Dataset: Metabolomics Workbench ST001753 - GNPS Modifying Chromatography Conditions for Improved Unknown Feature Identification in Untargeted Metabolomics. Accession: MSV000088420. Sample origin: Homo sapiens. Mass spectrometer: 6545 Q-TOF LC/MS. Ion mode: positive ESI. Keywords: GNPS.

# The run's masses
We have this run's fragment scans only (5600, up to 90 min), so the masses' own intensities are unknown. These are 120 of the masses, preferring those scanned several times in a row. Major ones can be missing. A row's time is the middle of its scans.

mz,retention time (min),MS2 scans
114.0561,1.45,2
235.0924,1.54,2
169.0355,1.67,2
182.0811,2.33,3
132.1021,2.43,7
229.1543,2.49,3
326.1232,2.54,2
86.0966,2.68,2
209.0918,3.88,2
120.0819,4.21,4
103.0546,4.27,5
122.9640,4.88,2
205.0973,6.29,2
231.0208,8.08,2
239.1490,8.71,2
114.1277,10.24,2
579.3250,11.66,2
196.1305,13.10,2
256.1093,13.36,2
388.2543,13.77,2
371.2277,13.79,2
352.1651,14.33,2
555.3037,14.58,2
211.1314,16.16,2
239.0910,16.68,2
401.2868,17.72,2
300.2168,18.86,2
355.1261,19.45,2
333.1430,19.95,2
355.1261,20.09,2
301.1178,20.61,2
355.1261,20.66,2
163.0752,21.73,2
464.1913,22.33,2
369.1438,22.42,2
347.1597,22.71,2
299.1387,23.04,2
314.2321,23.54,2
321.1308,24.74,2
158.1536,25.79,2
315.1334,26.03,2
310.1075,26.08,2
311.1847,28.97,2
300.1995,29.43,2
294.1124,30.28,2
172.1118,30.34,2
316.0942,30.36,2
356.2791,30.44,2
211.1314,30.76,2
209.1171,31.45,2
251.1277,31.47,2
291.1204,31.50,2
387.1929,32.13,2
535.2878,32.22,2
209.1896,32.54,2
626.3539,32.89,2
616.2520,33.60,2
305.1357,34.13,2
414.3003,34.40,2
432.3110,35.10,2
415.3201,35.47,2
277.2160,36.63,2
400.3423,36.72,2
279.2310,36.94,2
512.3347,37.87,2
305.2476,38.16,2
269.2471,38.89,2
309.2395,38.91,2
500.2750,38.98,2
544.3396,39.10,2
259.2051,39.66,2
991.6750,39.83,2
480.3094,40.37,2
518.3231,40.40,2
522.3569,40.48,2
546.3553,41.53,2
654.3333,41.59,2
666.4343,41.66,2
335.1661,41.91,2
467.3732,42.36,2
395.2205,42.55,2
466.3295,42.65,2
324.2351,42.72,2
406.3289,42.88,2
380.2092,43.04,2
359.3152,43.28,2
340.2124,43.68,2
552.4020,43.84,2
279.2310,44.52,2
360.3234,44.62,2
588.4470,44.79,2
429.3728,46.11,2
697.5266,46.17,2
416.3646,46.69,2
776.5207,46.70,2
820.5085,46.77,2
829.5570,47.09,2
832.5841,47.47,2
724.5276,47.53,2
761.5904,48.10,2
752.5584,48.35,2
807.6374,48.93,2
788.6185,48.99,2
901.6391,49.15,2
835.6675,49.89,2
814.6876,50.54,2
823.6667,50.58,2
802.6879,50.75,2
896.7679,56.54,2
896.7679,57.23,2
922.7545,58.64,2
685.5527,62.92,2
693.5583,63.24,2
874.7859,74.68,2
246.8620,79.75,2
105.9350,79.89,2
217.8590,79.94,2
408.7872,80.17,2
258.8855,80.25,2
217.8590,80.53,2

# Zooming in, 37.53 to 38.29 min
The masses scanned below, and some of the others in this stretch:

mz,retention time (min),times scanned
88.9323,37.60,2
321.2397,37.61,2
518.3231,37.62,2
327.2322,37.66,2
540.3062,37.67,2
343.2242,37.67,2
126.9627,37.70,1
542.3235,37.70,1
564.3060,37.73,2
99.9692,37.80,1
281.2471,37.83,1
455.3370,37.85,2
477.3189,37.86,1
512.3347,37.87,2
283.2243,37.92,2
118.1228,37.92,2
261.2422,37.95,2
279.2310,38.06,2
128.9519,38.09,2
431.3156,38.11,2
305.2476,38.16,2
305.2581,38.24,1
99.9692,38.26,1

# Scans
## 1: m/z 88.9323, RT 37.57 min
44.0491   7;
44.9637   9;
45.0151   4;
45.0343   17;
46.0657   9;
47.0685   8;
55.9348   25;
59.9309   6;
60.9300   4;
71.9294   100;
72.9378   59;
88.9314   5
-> Reads as inorganic or metal-containing ion.

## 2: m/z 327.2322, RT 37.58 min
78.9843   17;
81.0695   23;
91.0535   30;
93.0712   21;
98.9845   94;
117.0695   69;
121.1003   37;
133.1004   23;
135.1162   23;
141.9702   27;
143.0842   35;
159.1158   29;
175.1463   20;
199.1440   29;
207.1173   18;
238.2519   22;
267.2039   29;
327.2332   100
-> Composition C22H31O2+; not identified further.

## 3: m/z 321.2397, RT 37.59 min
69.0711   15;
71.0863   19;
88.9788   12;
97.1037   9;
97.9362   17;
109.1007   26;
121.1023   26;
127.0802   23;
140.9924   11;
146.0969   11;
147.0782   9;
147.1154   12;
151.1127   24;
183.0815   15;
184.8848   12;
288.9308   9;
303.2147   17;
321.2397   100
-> Fragments with one fitting formula: 121.1023 C9H13+, 109.1007 C8H13+, 71.0863 C5H11+, 69.0711 C5H9+. Ranked ion formulas (unconfirmed): C20H33O3+ 0.14.

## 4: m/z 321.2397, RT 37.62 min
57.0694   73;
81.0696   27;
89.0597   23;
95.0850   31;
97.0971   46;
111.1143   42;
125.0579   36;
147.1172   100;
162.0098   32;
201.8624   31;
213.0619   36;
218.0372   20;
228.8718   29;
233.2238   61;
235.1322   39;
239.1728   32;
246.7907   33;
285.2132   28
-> Fragments with one fitting formula: 95.0850 C7H11+, 89.0597 C4H9O2+, 81.0696 C6H9+, 57.0694 C4H9+. Often a marker: 89.0597 (polyethylene glycol unit); isomers are possible.

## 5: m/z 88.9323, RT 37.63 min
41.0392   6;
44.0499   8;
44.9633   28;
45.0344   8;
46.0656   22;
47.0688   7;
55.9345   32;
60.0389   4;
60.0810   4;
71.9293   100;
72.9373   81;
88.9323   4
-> Reads as inorganic or metal-containing ion.

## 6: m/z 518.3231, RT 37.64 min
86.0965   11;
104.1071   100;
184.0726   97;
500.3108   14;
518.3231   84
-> Level 3: LPC 18:3 | C26H48NO7P | [M+H]+. The chain is known only by its carbons and double bonds.
Fragment ions:
  518.3231 C26H49NO7P+ (precursor)
  500.3108 C26H47NO6P+
  184.0726 C5H15NO4P+
  104.1071 C5H14NO+
  86.0965 C5H12N+

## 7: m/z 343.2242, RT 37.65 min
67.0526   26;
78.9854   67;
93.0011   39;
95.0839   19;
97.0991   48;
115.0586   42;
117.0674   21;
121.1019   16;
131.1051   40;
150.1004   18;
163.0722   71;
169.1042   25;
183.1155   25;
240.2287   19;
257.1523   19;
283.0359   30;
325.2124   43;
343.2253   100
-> Neutral losses: H2O to 325.2124. Fragments with one fitting formula: 121.1019 C9H13+.

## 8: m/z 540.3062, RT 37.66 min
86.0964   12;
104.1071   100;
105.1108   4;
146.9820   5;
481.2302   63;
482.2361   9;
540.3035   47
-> Elutes with scan 6, and together they fit one molecule, C26H48NO7P, as [M+H]+ there and [M+Na]+ here. The ion is then C26H48NNaO7P+.
Fragment ions:
  540.3035 C26H48NNaO7P+ (precursor)
  481.2302 C23H39NaO7P+
  146.9820 C2H5NaO4P+
  104.1071 C5H14NO+
  86.0964 C5H12N+

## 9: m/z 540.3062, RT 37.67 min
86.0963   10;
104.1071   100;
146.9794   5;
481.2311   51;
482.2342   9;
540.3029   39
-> Appears at about the same time as scan 6, and together they fit one molecule, C26H48NO7P, as [M+H]+ there and [M+Na]+ here. So this ion is probably C26H48NNaO7P+.
Fragment ions:
  540.3029 C26H48NNaO7P+ (precursor)
  481.2311 C23H39NaO7P+
  104.1071 C5H14NO+
  86.0963 C5H12N+

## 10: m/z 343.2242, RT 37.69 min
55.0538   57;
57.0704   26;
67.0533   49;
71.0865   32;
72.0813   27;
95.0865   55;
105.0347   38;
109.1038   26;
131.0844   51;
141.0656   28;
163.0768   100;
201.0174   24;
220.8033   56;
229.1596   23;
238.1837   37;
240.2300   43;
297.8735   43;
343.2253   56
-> Tentative composition C20H32NaO3+.

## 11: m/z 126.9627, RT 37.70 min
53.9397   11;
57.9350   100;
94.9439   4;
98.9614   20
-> Reads as inorganic or metal-containing ion.

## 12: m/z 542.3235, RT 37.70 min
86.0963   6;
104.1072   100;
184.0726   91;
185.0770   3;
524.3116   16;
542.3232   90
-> Lipid: LPC 20:5 (C28H48NO7P, [M+H]+).
Fragment ions:
  542.3232 C28H49NO7P+ (precursor)
  524.3116 C28H47NO6P+
  184.0726 C5H15NO4P+
  104.1072 C5H14NO+
  86.0963 C5H12N+

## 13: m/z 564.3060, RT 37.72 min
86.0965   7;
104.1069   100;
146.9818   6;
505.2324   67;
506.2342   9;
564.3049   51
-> Elutes with scan 12, and together they fit one molecule, C28H48NO7P, as [M+H]+ there and [M+Na]+ here. Tentatively the lipid LPC 20:5 (C28H48NO7P, [M+Na]+).
Fragment ions:
  564.3049 C28H48NNaO7P+ (precursor)
  505.2324 C25H39NaO7P+
  146.9818 C2H5NaO4P+
  104.1069 C5H14NO+
  86.0965 C5H12N+

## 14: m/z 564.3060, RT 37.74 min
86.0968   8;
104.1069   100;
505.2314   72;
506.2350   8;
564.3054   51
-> Comes out with scan 12, and together they fit one molecule, C28H48NO7P, as [M+H]+ there and [M+Na]+ here. Probably LPC 20:5, C28H48NO7P, as [M+Na]+. This ion alone may not settle the call.
Fragment ions:
  564.3054 C28H48NNaO7P+ (precursor)
  505.2314 C25H39NaO7P+
  104.1069 C5H14NO+
  86.0968 C5H12N+

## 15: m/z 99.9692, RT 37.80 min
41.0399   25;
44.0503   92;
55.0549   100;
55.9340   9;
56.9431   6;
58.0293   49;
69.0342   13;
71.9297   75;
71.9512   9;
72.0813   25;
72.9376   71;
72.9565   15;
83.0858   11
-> Not annotated.

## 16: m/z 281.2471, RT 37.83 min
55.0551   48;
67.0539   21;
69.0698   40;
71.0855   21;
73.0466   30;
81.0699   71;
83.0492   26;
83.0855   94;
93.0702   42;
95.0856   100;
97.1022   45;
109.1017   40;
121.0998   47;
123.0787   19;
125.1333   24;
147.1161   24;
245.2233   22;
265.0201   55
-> Composition C18H33O2+; not identified further.
Fragment ions:
  147.1161 C11H15+
  125.1333 C9H17+
  121.0998 C9H13+
  109.1017 C8H13+
  97.1022 C7H13+
  95.0856 C7H11+
  93.0702 C7H9+
  83.0855 C6H11+
  83.0492 C5H7O+
  81.0699 C6H9+
  71.0855 C5H11+
  69.0698 C5H9+
  67.0539 C5H7+
  55.0551 C4H7+
Candidates for C18H32O2 [M+H]+, with the chance of each:
  0.06 18-methyl-1-oxacyclooctadec-13-en-2-one, CC1CCCC=CCCCCCCCCCCC(=O)O1
  0.06 17-ethyl-1-oxacycloheptadec-11-en-2-one, CCC1CCCCC=CCCCCCCCCC(=O)O1
  0.88 other

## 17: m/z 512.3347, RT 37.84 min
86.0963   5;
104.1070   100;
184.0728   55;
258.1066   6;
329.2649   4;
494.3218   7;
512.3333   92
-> Tentatively the lipid LPC 16:0;O (C24H50NO8P, [M+H]+). This ion alone may not settle the call.
Fragment ions:
  512.3333 C24H51NO8P+ (precursor)
  494.3218 C24H49NO7P+
  184.0728 C5H15NO4P+
  104.1070 C5H14NO+
  86.0963 C5H12N+

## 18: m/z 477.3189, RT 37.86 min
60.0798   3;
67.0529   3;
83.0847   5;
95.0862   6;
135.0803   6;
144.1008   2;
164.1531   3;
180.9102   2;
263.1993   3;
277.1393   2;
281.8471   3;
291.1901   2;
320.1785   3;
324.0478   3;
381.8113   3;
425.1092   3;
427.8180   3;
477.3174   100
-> Fragments with one fitting formula: 95.0862 C7H11+, 83.0847 C6H11+, 60.0798 C3H10N+.

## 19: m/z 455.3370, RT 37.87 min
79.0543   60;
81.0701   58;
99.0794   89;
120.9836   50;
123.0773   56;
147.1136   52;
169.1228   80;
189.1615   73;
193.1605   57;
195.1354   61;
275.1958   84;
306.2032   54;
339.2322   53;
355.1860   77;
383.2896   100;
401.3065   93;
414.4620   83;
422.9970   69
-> Neutral losses: 3 H2O to 401.3065. Fragments with one fitting formula: 81.0701 C6H9+, 79.0543 C6H7+.

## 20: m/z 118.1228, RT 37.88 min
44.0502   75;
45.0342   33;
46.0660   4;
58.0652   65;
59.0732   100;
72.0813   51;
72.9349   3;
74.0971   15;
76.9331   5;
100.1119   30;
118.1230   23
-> [M+H]+ of C6H15NO, probably N,N-Diethylethanolamine, CCN(CC)CCO. Likely class: Organonitrogen compounds.
Fragment ions:
  118.1230 C6H16NO+ (precursor)
  100.1119 C6H14N+
  74.0971 C4H12N+
  72.0813 C4H10N+
  58.0652 C3H8N+
  45.0342 C2H5O+
  44.0502 C2H6N+
Candidates for C6H15NO [M+H]+, with the chance of each:
  0.80 N,N-Diethylethanolamine, CCN(CC)CCO
  0.20 other

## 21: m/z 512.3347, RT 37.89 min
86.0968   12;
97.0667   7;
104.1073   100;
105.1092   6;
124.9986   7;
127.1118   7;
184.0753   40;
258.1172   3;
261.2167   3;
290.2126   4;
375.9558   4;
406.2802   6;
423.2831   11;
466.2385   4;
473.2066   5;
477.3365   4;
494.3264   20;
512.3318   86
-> Tentatively the lipid LPC 16:0;O (C24H50NO8P, [M+H]+).
Fragment ions:
  512.3318 C24H51NO8P+ (precursor)
  494.3264 C24H49NO7P+
  184.0753 C12H10NO+
  127.1118 C8H15O+
  124.9986 C2H6O4P+
  104.1073 C5H14NO+
  86.0968 C5H12N+

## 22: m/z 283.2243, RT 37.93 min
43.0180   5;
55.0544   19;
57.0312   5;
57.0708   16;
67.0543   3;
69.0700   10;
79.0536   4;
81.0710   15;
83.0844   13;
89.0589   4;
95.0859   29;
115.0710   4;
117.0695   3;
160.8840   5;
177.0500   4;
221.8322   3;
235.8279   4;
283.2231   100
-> [M+Na]+ of C15H32O3; a weak lead is 2-(2-undecoxyethoxy)ethanol, CCCCCCCCCCCOCCOCCO or something close to it. This ion alone may not settle the call.
Fragment ions:
  283.2231 C15H32NaO3+ (precursor)
  95.0859 C7H11+
  83.0844 C6H11+
  81.0710 C6H9+
  79.0536 C6H7+
  69.0700 C5H9+
  67.0543 C5H7+
  57.0708 C4H9+
  55.0544 C4H7+
  43.0180 C2H3O+

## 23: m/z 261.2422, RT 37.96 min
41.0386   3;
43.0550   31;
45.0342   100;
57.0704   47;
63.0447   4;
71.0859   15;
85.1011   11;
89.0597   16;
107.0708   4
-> Comes out with scan 22, and together they fit one molecule, C15H32O3, as [M+Na]+ there and [M+H]+ here. Likely 2-(2-undecoxyethoxy)ethanol, CCCCCCCCCCCOCCOCCO or a close isomer (C15H32O3, [M+H]+).
Fragment ions:
  107.0708 C4H11O3+
  85.1011 C6H13+
  71.0859 C5H11+
  57.0704 C4H9+
  45.0342 C2H5O+
  43.0550 C3H7+

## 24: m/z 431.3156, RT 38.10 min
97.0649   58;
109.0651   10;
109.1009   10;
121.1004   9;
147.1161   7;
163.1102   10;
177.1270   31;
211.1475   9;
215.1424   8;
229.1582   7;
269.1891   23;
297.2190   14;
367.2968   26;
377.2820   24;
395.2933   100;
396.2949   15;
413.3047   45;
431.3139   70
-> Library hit: C12(C)CCC(=O)C=C1CC(O)C1C2CCC2(C)C(C(C)CCCC(C)C(=O)O)CCC12; C27H42O4; [M+H]+. Regioisomers cannot be ruled out by MS2. (Lipids and lipid-like molecules / Steroids and steroid derivatives).
Fragment ions:
  431.3139 C27H43O4+ (precursor)
  413.3047 C27H41O3+
  395.2933 C27H39O2+
  377.2820 C27H37O+
  367.2968 C26H39O+
  297.2190 C21H29O+
  269.1891 C19H25O+
  229.1582 C16H21O+
  215.1424 C15H19O+
  211.1475 C16H19+
  177.1270 C12H17O+
  163.1102 C11H15O+
  147.1161 C11H15+
  121.1004 C9H13+
  109.1009 C8H13+
  97.0649 C6H9O+

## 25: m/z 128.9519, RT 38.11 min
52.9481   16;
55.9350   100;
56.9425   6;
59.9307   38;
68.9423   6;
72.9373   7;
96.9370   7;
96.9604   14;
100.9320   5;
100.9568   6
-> Reads as inorganic or metal-containing ion.

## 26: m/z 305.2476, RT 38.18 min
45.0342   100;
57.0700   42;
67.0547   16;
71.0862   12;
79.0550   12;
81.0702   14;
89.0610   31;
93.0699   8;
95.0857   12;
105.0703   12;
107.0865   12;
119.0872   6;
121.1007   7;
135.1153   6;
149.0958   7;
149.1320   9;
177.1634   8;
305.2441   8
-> Likely formula C20H32O2 ([M+H]+, ion C20H33O2+).
Fragment ions:
  305.2441 C20H33O2+ (precursor)
  177.1634 C13H21+
  149.1320 C11H17+
  149.0958 C10H13O+
  121.1007 C9H13+
  107.0865 C8H11+
  105.0703 C8H9+
  95.0857 C7H11+
  93.0699 C7H9+
  81.0702 C6H9+
  79.0550 C6H7+
  71.0862 C5H11+
  67.0547 C5H7+
  57.0700 C4H9+
  45.0342 C2H5O+

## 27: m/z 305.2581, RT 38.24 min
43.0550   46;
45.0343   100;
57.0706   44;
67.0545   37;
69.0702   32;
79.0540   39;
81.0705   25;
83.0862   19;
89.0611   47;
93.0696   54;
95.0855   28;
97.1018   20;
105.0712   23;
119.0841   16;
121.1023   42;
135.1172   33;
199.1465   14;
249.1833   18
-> Fragments with one fitting formula: 135.1172 C10H15+, 121.1023 C9H13+, 97.1018 C7H13+, 95.0855 C7H11+, 93.0696 C7H9+, 83.0862 C6H11+, 81.0705 C6H9+, 79.0540 C6H7+, 69.0702 C5H9+, 67.0545 C5H7+, 57.0706 C4H9+, 45.0343 C2H5O+, 43.0550 C3H7+.

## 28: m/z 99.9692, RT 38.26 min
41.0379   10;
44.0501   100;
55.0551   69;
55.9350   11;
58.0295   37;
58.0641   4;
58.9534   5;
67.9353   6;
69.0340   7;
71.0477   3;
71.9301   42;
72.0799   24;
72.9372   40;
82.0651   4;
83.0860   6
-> Not annotated.

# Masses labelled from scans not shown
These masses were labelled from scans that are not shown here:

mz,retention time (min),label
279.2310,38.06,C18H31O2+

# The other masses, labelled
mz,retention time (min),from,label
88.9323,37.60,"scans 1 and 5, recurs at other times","probably an inorganic or metal-containing ion (perhaps background, or a peak's tail)"
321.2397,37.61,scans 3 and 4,unlabelled
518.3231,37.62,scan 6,"LPC 18:3, C26H48NO7P [M+H]+"
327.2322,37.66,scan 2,probably C22H31O2+
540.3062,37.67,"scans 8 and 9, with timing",probably [M+Na]+ of the molecule that gives 518.3231 (LPC 18:3)
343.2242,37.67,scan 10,tentatively C20H32NaO3+
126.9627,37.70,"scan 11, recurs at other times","probably an inorganic or metal-containing ion (perhaps background, or a peak's tail)"
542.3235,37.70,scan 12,"LPC 20:5, C28H48NO7P [M+H]+"
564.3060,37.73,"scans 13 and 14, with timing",probably [M+Na]+ of the molecule that gives 542.3235 (LPC 20:5)
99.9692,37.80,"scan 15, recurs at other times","unlabelled (perhaps background, or a peak's tail)"
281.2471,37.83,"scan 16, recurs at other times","C18H33O2+ (perhaps background, or a peak's tail)"
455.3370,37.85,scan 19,unlabelled
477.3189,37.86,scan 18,unlabelled
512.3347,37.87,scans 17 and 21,"tentatively LPC 16:0;O, C24H50NO8P [M+H]+"
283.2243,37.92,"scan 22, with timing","probably [M+Na]+ of the molecule that gives 261.2422 (likely 2-(2-undecoxyethoxy)ethanol or an isomer), usually a lab contaminant"
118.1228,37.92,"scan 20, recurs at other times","likely N,N-Diethylethanolamine, C6H15NO [M+H]+, usually a lab contaminant (perhaps background, or a peak's tail)"
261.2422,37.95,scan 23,"likely 2-(2-undecoxyethoxy)ethanol or an isomer, C15H32O3 [M+H]+, usually a lab contaminant"
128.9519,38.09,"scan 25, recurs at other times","probably an inorganic or metal-containing ion (perhaps background, or a peak's tail)"
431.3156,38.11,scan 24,"putatively CC(CCCC(C)C1CCC2C3C(O)CC4=CC(=O)CCC4(C)C3CCC12C)C(=O)O, C27H42O4 [M+H]+"
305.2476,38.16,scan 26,probably C20H32O2 [M+H]+
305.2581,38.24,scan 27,unlabelled
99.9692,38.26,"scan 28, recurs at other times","unlabelled (perhaps background, or a peak's tail)"

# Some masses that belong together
- At 37.62 min, 2 masses probably come from one molecule, LPC 18:3 (C26H48NO7P): 518.3231 [M+H]+ and 540.3062 [M+Na]+.
- At 37.70 min, 2 masses probably come from one molecule, LPC 20:5 (C28H48NO7P): 542.3235 [M+H]+ and 564.3060 [M+Na]+.
- At 37.95 min, 2 masses probably come from one molecule, likely 2-(2-undecoxyethoxy)ethanol or an isomer (C15H32O3), usually a lab contaminant: 261.2422 [M+H]+ and 283.2243 [M+Na]+.